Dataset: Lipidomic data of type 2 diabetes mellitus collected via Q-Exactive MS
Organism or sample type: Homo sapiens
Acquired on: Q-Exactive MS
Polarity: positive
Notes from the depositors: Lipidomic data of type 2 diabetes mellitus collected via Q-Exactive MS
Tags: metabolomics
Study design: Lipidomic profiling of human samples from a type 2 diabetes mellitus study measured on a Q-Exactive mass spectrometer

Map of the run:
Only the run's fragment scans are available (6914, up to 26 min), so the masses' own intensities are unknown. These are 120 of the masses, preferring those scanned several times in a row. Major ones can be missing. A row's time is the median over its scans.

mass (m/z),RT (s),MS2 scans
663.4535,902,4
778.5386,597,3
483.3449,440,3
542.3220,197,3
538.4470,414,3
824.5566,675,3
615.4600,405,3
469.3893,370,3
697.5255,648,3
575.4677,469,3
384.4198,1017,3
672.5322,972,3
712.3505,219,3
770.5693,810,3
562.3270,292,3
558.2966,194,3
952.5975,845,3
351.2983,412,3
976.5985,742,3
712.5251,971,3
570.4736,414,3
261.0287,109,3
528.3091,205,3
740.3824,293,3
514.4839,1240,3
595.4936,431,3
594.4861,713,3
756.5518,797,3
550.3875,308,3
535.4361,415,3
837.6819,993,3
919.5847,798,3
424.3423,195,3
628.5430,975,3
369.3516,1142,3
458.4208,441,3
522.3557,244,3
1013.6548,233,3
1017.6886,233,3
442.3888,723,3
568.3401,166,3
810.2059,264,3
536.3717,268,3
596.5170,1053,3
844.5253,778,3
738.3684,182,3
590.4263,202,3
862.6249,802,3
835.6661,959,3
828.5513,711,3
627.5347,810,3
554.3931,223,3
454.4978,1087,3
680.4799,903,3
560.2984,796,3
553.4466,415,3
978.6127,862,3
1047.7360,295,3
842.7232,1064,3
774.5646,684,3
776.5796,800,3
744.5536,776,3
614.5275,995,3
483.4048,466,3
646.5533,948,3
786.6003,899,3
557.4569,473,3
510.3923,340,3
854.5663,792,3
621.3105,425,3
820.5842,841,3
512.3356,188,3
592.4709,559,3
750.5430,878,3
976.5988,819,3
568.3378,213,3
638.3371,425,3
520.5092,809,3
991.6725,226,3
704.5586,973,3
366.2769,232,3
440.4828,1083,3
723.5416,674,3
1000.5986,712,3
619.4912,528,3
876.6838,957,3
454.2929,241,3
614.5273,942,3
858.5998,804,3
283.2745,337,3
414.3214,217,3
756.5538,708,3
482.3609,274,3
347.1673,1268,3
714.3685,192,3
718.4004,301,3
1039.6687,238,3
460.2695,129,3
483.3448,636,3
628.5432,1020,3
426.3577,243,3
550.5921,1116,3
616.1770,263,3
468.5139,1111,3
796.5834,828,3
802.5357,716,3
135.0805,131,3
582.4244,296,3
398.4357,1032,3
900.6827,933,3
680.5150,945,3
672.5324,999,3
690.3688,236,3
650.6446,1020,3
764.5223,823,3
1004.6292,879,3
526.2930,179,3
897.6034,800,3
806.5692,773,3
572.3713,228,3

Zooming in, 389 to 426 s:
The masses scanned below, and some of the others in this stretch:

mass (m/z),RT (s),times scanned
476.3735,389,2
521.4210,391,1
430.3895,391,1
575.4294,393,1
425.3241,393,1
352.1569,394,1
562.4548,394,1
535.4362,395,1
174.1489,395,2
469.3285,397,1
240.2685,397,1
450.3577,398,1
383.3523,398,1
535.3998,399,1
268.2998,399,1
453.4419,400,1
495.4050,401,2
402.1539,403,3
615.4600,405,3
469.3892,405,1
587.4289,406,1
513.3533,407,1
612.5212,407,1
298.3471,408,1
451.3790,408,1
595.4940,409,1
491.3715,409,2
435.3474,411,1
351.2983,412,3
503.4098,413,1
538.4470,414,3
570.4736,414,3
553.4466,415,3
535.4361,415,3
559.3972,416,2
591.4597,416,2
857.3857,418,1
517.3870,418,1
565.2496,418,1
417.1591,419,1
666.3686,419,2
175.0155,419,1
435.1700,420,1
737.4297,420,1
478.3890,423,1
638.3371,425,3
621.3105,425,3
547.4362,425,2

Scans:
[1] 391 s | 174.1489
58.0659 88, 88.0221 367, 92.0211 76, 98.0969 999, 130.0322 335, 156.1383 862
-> Composition C9H20NO2+; not identified further.
Peak formulas, by exact mass:
- 156.1383 C9H18NO+ loss of H2O
- 98.0969 C6H12N+ loss of C3H8O2
- 58.0659 C3H8N+

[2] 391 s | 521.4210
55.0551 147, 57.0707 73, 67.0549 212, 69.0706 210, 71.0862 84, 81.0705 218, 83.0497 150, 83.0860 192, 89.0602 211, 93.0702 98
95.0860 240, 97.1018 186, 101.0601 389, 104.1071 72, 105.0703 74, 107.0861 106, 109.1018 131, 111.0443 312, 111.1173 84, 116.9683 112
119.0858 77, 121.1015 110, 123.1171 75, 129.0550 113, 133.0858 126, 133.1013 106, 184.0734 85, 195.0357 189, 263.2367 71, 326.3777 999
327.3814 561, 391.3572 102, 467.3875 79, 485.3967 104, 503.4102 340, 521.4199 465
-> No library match. No formula scored well. Fragments with one fitting formula: 133.1013 C10H13+, 129.0550 C6H9O3+, 123.1171 C9H15+, 121.1015 C9H13+, 119.0858 C9H11+, 111.1173 C8H15+, 111.0443 C6H7O2+, 109.1018 C8H13+, 107.0861 C8H11+, 105.0703 C8H9+, 104.1071 C5H14NO+, 101.0601 C5H9O2+, 97.1018 C7H13+, 95.0860 C7H11+, 93.0702 C7H9+, 89.0602 C4H9O2+, 83.0860 C6H11+, 83.0497 C5H7O+, 81.0705 C6H9+, 71.0862 C5H11+, 69.0706 C5H9+, 67.0549 C5H7+.

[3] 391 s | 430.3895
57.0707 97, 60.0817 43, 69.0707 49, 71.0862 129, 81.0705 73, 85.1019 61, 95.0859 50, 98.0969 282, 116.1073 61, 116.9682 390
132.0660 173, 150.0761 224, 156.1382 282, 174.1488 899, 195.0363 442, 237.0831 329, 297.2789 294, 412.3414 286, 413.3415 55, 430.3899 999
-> C25H52NO4+; most likely C25H51NO4 as [M+H]+. No structure assigned. Likely class: Fatty Acyls.
Peak formulas, by exact mass:
- 430.3899 C25H52NO4+ (precursor)
- 297.2789 C19H37O2+
- 174.1488 C9H20NO2+
- 156.1382 C9H18NO+
- 150.0761 C5H12NO4+
- 132.0660 C5H10NO3+
- 116.1073 C6H14NO+
- 98.0969 C6H12N+
- 95.0859 C7H11+
- 85.1019 C6H13+
- 81.0705 C6H9+
- 71.0862 C5H11+
- 69.0707 C5H9+
- 60.0817 C3H10N+
- 57.0707 C4H9+
Possible structures for C25H51NO4 [M+H]+ (probability):
- CCCCCCCCCCCCCCCC(=O)OC(C)CN(CC(C)O)CC(C)O (in silico) 17%
- none of these 83%

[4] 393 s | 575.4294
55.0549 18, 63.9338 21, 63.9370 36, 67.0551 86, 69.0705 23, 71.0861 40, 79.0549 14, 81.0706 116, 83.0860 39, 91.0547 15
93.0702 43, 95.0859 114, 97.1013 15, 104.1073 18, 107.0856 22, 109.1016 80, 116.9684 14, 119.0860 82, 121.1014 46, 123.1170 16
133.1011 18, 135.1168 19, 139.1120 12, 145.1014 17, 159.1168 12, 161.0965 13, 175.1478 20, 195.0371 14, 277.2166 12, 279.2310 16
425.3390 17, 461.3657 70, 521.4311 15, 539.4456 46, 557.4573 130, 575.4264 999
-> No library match. No formula scored well. Fragments with one fitting formula: 145.1014 C11H13+, 139.1120 C9H15O+, 135.1168 C10H15+, 133.1011 C10H13+, 123.1170 C9H15+, 121.1014 C9H13+, 119.0860 C9H11+, 109.1016 C8H13+, 107.0856 C8H11+, 104.1073 C5H14NO+, 97.1013 C7H13+, 95.0859 C7H11+, 93.0702 C7H9+, 91.0547 C7H7+, 83.0860 C6H11+, 81.0706 C6H9+, 79.0549 C6H7+, 71.0861 C5H11+, 69.0705 C5H9+, 55.0549 C4H7+.

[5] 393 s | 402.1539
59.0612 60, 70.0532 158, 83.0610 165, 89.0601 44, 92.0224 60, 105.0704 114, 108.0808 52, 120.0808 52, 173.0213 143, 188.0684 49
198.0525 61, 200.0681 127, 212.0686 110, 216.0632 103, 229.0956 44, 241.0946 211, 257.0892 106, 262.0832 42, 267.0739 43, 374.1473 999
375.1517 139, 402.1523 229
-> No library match. No formula scored well. Fragments with one fitting formula: 120.0808 C8H10N+, 108.0808 C7H10N+, 105.0704 C8H9+, 83.0610 C4H7N2+.

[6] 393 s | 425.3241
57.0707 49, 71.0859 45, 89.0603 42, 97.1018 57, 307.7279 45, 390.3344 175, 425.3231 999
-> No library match. No formula scored well. Fragments with one fitting formula: 97.1018 C7H13+, 89.0603 C4H9O2+, 71.0859 C5H11+.

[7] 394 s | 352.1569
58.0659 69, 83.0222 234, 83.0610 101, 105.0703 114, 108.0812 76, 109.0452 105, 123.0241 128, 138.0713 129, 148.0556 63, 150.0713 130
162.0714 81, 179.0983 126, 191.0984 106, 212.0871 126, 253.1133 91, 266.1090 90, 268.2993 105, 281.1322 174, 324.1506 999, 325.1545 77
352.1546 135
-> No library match. No formula scored well. Fragments with one fitting formula: 108.0812 C7H10N+, 105.0703 C8H9+, 83.0610 C4H7N2+.

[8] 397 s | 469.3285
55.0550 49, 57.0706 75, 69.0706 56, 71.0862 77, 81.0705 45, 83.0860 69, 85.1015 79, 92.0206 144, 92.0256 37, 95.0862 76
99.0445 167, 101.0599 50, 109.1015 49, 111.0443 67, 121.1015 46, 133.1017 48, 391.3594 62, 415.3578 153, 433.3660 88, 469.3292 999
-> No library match. No formula scored well. Fragments with one fitting formula: 133.1017 C10H13+, 121.1015 C9H13+, 111.0443 C6H7O2+, 109.1015 C8H13+, 101.0599 C5H9O2+, 99.0445 C5H7O2+, 95.0862 C7H11+, 85.1015 C6H13+, 83.0860 C6H11+, 81.0705 C6H9+, 71.0862 C5H11+, 69.0706 C5H9+, 55.0550 C4H7+.

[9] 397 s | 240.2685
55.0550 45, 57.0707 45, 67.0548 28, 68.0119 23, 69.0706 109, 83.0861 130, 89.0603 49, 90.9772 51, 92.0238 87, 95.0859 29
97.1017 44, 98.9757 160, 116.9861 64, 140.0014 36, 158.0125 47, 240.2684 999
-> Ion formula probably C16H34N+.

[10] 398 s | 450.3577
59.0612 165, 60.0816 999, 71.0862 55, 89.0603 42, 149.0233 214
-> Ion formula probably C27H48NO4+. Another ion of the same compound would help confirm this.
Peak formulas, by exact mass:
- 149.0233 C8H5O3+
- 71.0862 C5H11+

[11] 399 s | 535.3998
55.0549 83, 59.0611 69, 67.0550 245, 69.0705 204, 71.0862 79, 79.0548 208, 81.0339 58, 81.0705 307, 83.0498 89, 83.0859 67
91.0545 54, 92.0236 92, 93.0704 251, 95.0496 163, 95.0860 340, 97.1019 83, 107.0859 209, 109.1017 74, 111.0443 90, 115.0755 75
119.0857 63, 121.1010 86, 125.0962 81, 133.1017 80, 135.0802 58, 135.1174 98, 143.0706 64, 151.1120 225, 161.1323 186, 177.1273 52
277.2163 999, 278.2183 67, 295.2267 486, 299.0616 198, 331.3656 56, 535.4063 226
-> Ion formula probably C32H55O6+.
Peak formulas, by exact mass:
- 535.4063 C32H55O6+ (precursor)
- 277.2163 C18H29O2+
- 177.1273 C12H17O+
- 161.1323 C12H17+
- 151.1120 C10H15O+
- 143.0706 C7H11O3+
- 135.1174 C10H15+
- 135.0802 C9H11O+
- 133.1017 C10H13+
- 125.0962 C8H13O+
- 121.1010 C9H13+
- 119.0857 C9H11+
- 115.0755 C6H11O2+
- 111.0443 C6H7O2+
- 109.1017 C8H13+
- 107.0859 C8H11+
- 97.1019 C7H13+
- 95.0860 C7H11+
- 95.0496 C6H7O+
- 93.0704 C7H9+
- 91.0545 C7H7+
- 83.0859 C6H11+
- 83.0498 C5H7O+
- 81.0705 C6H9+
- 81.0339 C5H5O+
- 79.0548 C6H7+
- 71.0862 C5H11+
- 69.0705 C5H9+
- 67.0550 C5H7+
- 55.0549 C4H7+

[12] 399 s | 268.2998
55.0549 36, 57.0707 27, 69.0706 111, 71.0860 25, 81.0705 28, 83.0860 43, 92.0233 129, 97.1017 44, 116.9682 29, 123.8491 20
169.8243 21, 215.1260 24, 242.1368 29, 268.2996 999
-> Composition C18H38N+; not identified further.
Peak formulas, by exact mass:
- 268.2996 C18H38N+ (precursor)
- 97.1017 C7H13+
- 83.0860 C6H11+
- 81.0705 C6H9+
- 71.0860 C5H11+
- 69.0706 C5H9+
- 57.0707 C4H9+
- 55.0549 C4H7+

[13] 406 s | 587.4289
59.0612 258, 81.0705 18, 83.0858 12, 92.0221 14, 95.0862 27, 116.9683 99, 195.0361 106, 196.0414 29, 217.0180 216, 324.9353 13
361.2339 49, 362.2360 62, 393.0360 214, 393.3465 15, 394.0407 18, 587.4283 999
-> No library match. No formula scored well. Fragments with one fitting formula: 95.0862 C7H11+, 81.0705 C6H9+.

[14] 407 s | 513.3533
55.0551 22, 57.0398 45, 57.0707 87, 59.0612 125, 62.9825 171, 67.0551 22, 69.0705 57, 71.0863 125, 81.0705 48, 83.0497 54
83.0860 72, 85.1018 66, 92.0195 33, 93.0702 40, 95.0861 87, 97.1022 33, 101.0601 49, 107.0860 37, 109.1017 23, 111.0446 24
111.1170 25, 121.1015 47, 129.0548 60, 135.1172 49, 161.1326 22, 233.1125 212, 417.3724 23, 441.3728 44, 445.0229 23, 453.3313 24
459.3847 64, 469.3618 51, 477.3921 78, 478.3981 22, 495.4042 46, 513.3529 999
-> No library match. No formula scored well. Fragments with one fitting formula: 161.1326 C12H17+, 135.1172 C10H15+, 129.0548 C6H9O3+, 121.1015 C9H13+, 111.1170 C8H15+, 111.0446 C6H7O2+, 109.1017 C8H13+, 107.0860 C8H11+, 101.0601 C5H9O2+, 95.0861 C7H11+, 93.0702 C7H9+, 85.1018 C6H13+, 83.0860 C6H11+, 83.0497 C5H7O+, 81.0705 C6H9+, 71.0863 C5H11+, 69.0705 C5H9+.

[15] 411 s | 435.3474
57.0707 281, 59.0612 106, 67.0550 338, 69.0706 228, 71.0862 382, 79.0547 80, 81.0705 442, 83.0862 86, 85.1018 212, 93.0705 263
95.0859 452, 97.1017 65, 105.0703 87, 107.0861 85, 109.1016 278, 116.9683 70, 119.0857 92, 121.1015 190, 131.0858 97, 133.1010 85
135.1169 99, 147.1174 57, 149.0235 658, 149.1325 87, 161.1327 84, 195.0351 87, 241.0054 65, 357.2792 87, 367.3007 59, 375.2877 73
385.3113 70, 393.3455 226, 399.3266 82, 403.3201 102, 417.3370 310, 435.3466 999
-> Composition C27H47O4+; not identified further.
Peak formulas, by exact mass:
- 435.3466 C27H47O4+ (precursor)
- 417.3370 C27H45O3+ loss of H2O
- 399.3266 C27H43O2+ loss of 2 H2O
- 385.3113 C26H41O2+
- 367.3007 C26H39O+
- 357.2792 C24H37O2+
- 161.1327 C12H17+
- 149.1325 C11H17+
- 149.0235 C8H5O3+
- 147.1174 C11H15+
- 135.1169 C10H15+
- 133.1010 C10H13+
- 131.0858 C10H11+
- 121.1015 C9H13+
- 119.0857 C9H11+
- 109.1016 C8H13+
- 107.0861 C8H11+
- 105.0703 C8H9+
- 97.1017 C7H13+
- 95.0859 C7H11+
- 93.0705 C7H9+
- 85.1018 C6H13+
- 83.0862 C6H11+
- 81.0705 C6H9+
- 79.0547 C6H7+
- 71.0862 C5H11+
- 69.0706 C5H9+
- 67.0550 C5H7+
- 57.0707 C4H9+

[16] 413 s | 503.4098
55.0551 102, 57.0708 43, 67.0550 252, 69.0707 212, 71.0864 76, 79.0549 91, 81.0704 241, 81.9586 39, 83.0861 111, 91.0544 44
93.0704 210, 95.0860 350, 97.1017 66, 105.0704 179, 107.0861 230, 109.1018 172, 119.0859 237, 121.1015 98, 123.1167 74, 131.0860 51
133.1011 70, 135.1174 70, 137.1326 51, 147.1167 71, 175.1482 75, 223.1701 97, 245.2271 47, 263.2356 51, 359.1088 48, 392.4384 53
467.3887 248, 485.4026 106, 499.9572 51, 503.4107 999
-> Composition C32H55O4+; not identified further.
Peak formulas, by exact mass:
- 503.4107 C32H55O4+ (precursor)
- 467.3887 C32H51O2+ loss of 2 H2O
- 245.2271 C18H29+
- 223.1701 C14H23O2+
- 175.1482 C13H19+
- 147.1167 C11H15+
- 137.1326 C10H17+
- 135.1174 C10H15+
- 133.1011 C10H13+
- 131.0860 C10H11+
- 123.1167 C9H15+
- 121.1015 C9H13+
- 119.0859 C9H11+
- 109.1018 C8H13+
- 107.0861 C8H11+
- 105.0704 C8H9+
- 97.1017 C7H13+
- 95.0860 C7H11+
- 93.0704 C7H9+
- 91.0544 C7H7+
- 83.0861 C6H11+
- 81.0704 C6H9+
- 79.0549 C6H7+
- 71.0864 C5H11+
- 69.0707 C5H9+
- 67.0550 C5H7+
- 57.0708 C4H9+
- 55.0551 C4H7+

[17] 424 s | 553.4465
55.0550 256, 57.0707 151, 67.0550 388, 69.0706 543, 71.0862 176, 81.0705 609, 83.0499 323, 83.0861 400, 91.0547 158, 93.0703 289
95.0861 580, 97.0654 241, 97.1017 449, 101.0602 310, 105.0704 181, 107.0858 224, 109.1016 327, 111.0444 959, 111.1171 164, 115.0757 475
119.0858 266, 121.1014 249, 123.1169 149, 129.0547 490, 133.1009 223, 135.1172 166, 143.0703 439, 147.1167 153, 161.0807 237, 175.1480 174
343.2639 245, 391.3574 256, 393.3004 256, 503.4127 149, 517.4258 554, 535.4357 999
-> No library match. No formula scored well. Mass differences fit 2 H2O to 517.4258. Fragments with one fitting formula: 135.1172 C10H15+, 129.0547 C6H9O3+, 123.1169 C9H15+, 121.1014 C9H13+, 119.0858 C9H11+, 115.0757 C6H11O2+, 111.1171 C8H15+, 111.0444 C6H7O2+, 109.1016 C8H13+, 107.0858 C8H11+, 105.0704 C8H9+, 101.0602 C5H9O2+, 97.1017 C7H13+, 97.0654 C6H9O+, 95.0861 C7H11+, 93.0703 C7H9+, 91.0547 C7H7+, 83.0861 C6H11+, 83.0499 C5H7O+, 81.0705 C6H9+, 71.0862 C5H11+, 69.0706 C5H9+, 67.0550 C5H7+, 55.0550 C4H7+.

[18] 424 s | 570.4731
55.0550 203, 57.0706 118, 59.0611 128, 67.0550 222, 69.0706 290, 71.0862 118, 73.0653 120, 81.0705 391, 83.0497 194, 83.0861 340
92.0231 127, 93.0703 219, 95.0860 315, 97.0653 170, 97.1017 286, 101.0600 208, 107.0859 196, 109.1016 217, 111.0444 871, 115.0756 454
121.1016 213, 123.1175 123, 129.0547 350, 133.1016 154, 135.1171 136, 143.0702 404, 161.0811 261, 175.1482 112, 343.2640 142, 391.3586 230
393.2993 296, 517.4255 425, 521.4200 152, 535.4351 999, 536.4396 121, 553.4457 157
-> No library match. No formula scored well. Fragments with one fitting formula: 135.1171 C10H15+, 133.1016 C10H13+, 129.0547 C6H9O3+, 123.1175 C9H15+, 121.1016 C9H13+, 115.0756 C6H11O2+, 111.0444 C6H7O2+, 109.1016 C8H13+, 107.0859 C8H11+, 101.0600 C5H9O2+, 97.1017 C7H13+, 97.0653 C6H9O+, 95.0860 C7H11+, 93.0703 C7H9+, 83.0861 C6H11+, 83.0497 C5H7O+, 81.0705 C6H9+, 73.0653 C4H9O+, 71.0862 C5H11+, 69.0706 C5H9+, 67.0550 C5H7+, 59.0611 C2H7N2+, 57.0706 C4H9+.

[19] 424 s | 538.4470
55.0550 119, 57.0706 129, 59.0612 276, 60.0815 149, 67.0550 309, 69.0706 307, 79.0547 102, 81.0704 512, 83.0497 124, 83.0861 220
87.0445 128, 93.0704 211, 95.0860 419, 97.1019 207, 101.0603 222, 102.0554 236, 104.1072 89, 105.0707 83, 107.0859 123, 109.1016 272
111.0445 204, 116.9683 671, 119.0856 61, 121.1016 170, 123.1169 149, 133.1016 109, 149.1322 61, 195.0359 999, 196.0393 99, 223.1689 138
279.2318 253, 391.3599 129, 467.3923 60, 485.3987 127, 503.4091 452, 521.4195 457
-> Ion formula probably C32H60NO5+. A better scan would help confirm this.
Peak formulas, by exact mass:
- 149.1322 C11H17+
- 133.1016 C10H13+
- 123.1169 C9H15+
- 121.1016 C9H13+
- 119.0856 C9H11+
- 111.0445 C6H7O2+
- 109.1016 C8H13+
- 107.0859 C8H11+
- 105.0707 C8H9+
- 101.0603 C5H9O2+
- 97.1019 C7H13+
- 95.0860 C7H11+
- 93.0704 C7H9+
- 87.0445 C4H7O2+
- 83.0861 C6H11+
- 83.0497 C5H7O+
- 81.0704 C6H9+
- 79.0547 C6H7+
- 69.0706 C5H9+
- 67.0550 C5H7+
- 57.0706 C4H9+
- 55.0550 C4H7+

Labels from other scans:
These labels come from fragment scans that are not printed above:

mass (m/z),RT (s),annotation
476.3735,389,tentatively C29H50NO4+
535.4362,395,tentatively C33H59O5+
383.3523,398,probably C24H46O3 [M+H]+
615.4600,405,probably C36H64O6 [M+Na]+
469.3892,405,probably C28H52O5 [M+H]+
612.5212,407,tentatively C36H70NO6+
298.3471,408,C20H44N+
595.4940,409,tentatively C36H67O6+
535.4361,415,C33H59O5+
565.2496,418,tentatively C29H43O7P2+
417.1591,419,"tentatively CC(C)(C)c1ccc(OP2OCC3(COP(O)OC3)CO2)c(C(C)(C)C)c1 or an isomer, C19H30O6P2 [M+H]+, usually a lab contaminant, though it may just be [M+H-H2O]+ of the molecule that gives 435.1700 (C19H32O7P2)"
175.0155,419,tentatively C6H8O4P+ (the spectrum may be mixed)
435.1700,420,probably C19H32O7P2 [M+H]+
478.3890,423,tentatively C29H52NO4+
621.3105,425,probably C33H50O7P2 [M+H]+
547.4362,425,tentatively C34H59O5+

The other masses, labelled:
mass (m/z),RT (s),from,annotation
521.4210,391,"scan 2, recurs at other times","no label (perhaps background, or a peak's tail)"
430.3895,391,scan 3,probably C25H51NO4 [M+H]+
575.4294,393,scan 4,no label
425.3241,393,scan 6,no label
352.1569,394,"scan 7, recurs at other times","no label (perhaps background, or a peak's tail)"
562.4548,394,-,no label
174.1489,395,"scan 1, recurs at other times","C9H20NO2+ (perhaps background, or a peak's tail)"
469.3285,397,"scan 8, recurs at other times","no label (perhaps background, or a peak's tail)"
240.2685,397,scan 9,tentatively C16H34N+
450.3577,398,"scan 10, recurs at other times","tentatively C27H48NO4+ (perhaps background, or a peak's tail)"
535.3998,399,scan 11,tentatively C32H55O6+
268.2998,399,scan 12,C18H38N+
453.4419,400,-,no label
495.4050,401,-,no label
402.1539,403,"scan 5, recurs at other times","no label (perhaps background, or a peak's tail)"
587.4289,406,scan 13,no label
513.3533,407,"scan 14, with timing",probably [M+2Na-H]+ of the molecule that gives 469.3892 (C28H52O5)
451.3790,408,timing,probably [M+H-H2O]+ of the molecule that gives 469.3892 (C28H52O5)
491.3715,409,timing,probably [M+Na]+ of the molecule that gives 469.3892 (C28H52O5)
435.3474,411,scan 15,C27H47O4+
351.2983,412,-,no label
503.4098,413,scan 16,C32H55O4+
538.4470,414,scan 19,tentatively C32H60NO5+
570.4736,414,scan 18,no label
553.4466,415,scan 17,no label
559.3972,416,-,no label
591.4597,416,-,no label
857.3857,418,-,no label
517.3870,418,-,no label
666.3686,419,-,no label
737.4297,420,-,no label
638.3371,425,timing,probably [M+NH4]+ of the molecule that gives 621.3105 (C33H50O7P2)

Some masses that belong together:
- At 405 s, 4 masses probably come from one molecule, C28H52O5: 469.3892 [M+H]+, 491.3715 [M+Na]+, 451.3790 [M+H-H2O]+ and 513.3533 [M+2Na-H]+.
- At 425 s, 2 masses probably come from one molecule, C33H50O7P2: 621.3105 [M+H]+ and 638.3371 [M+NH4]+.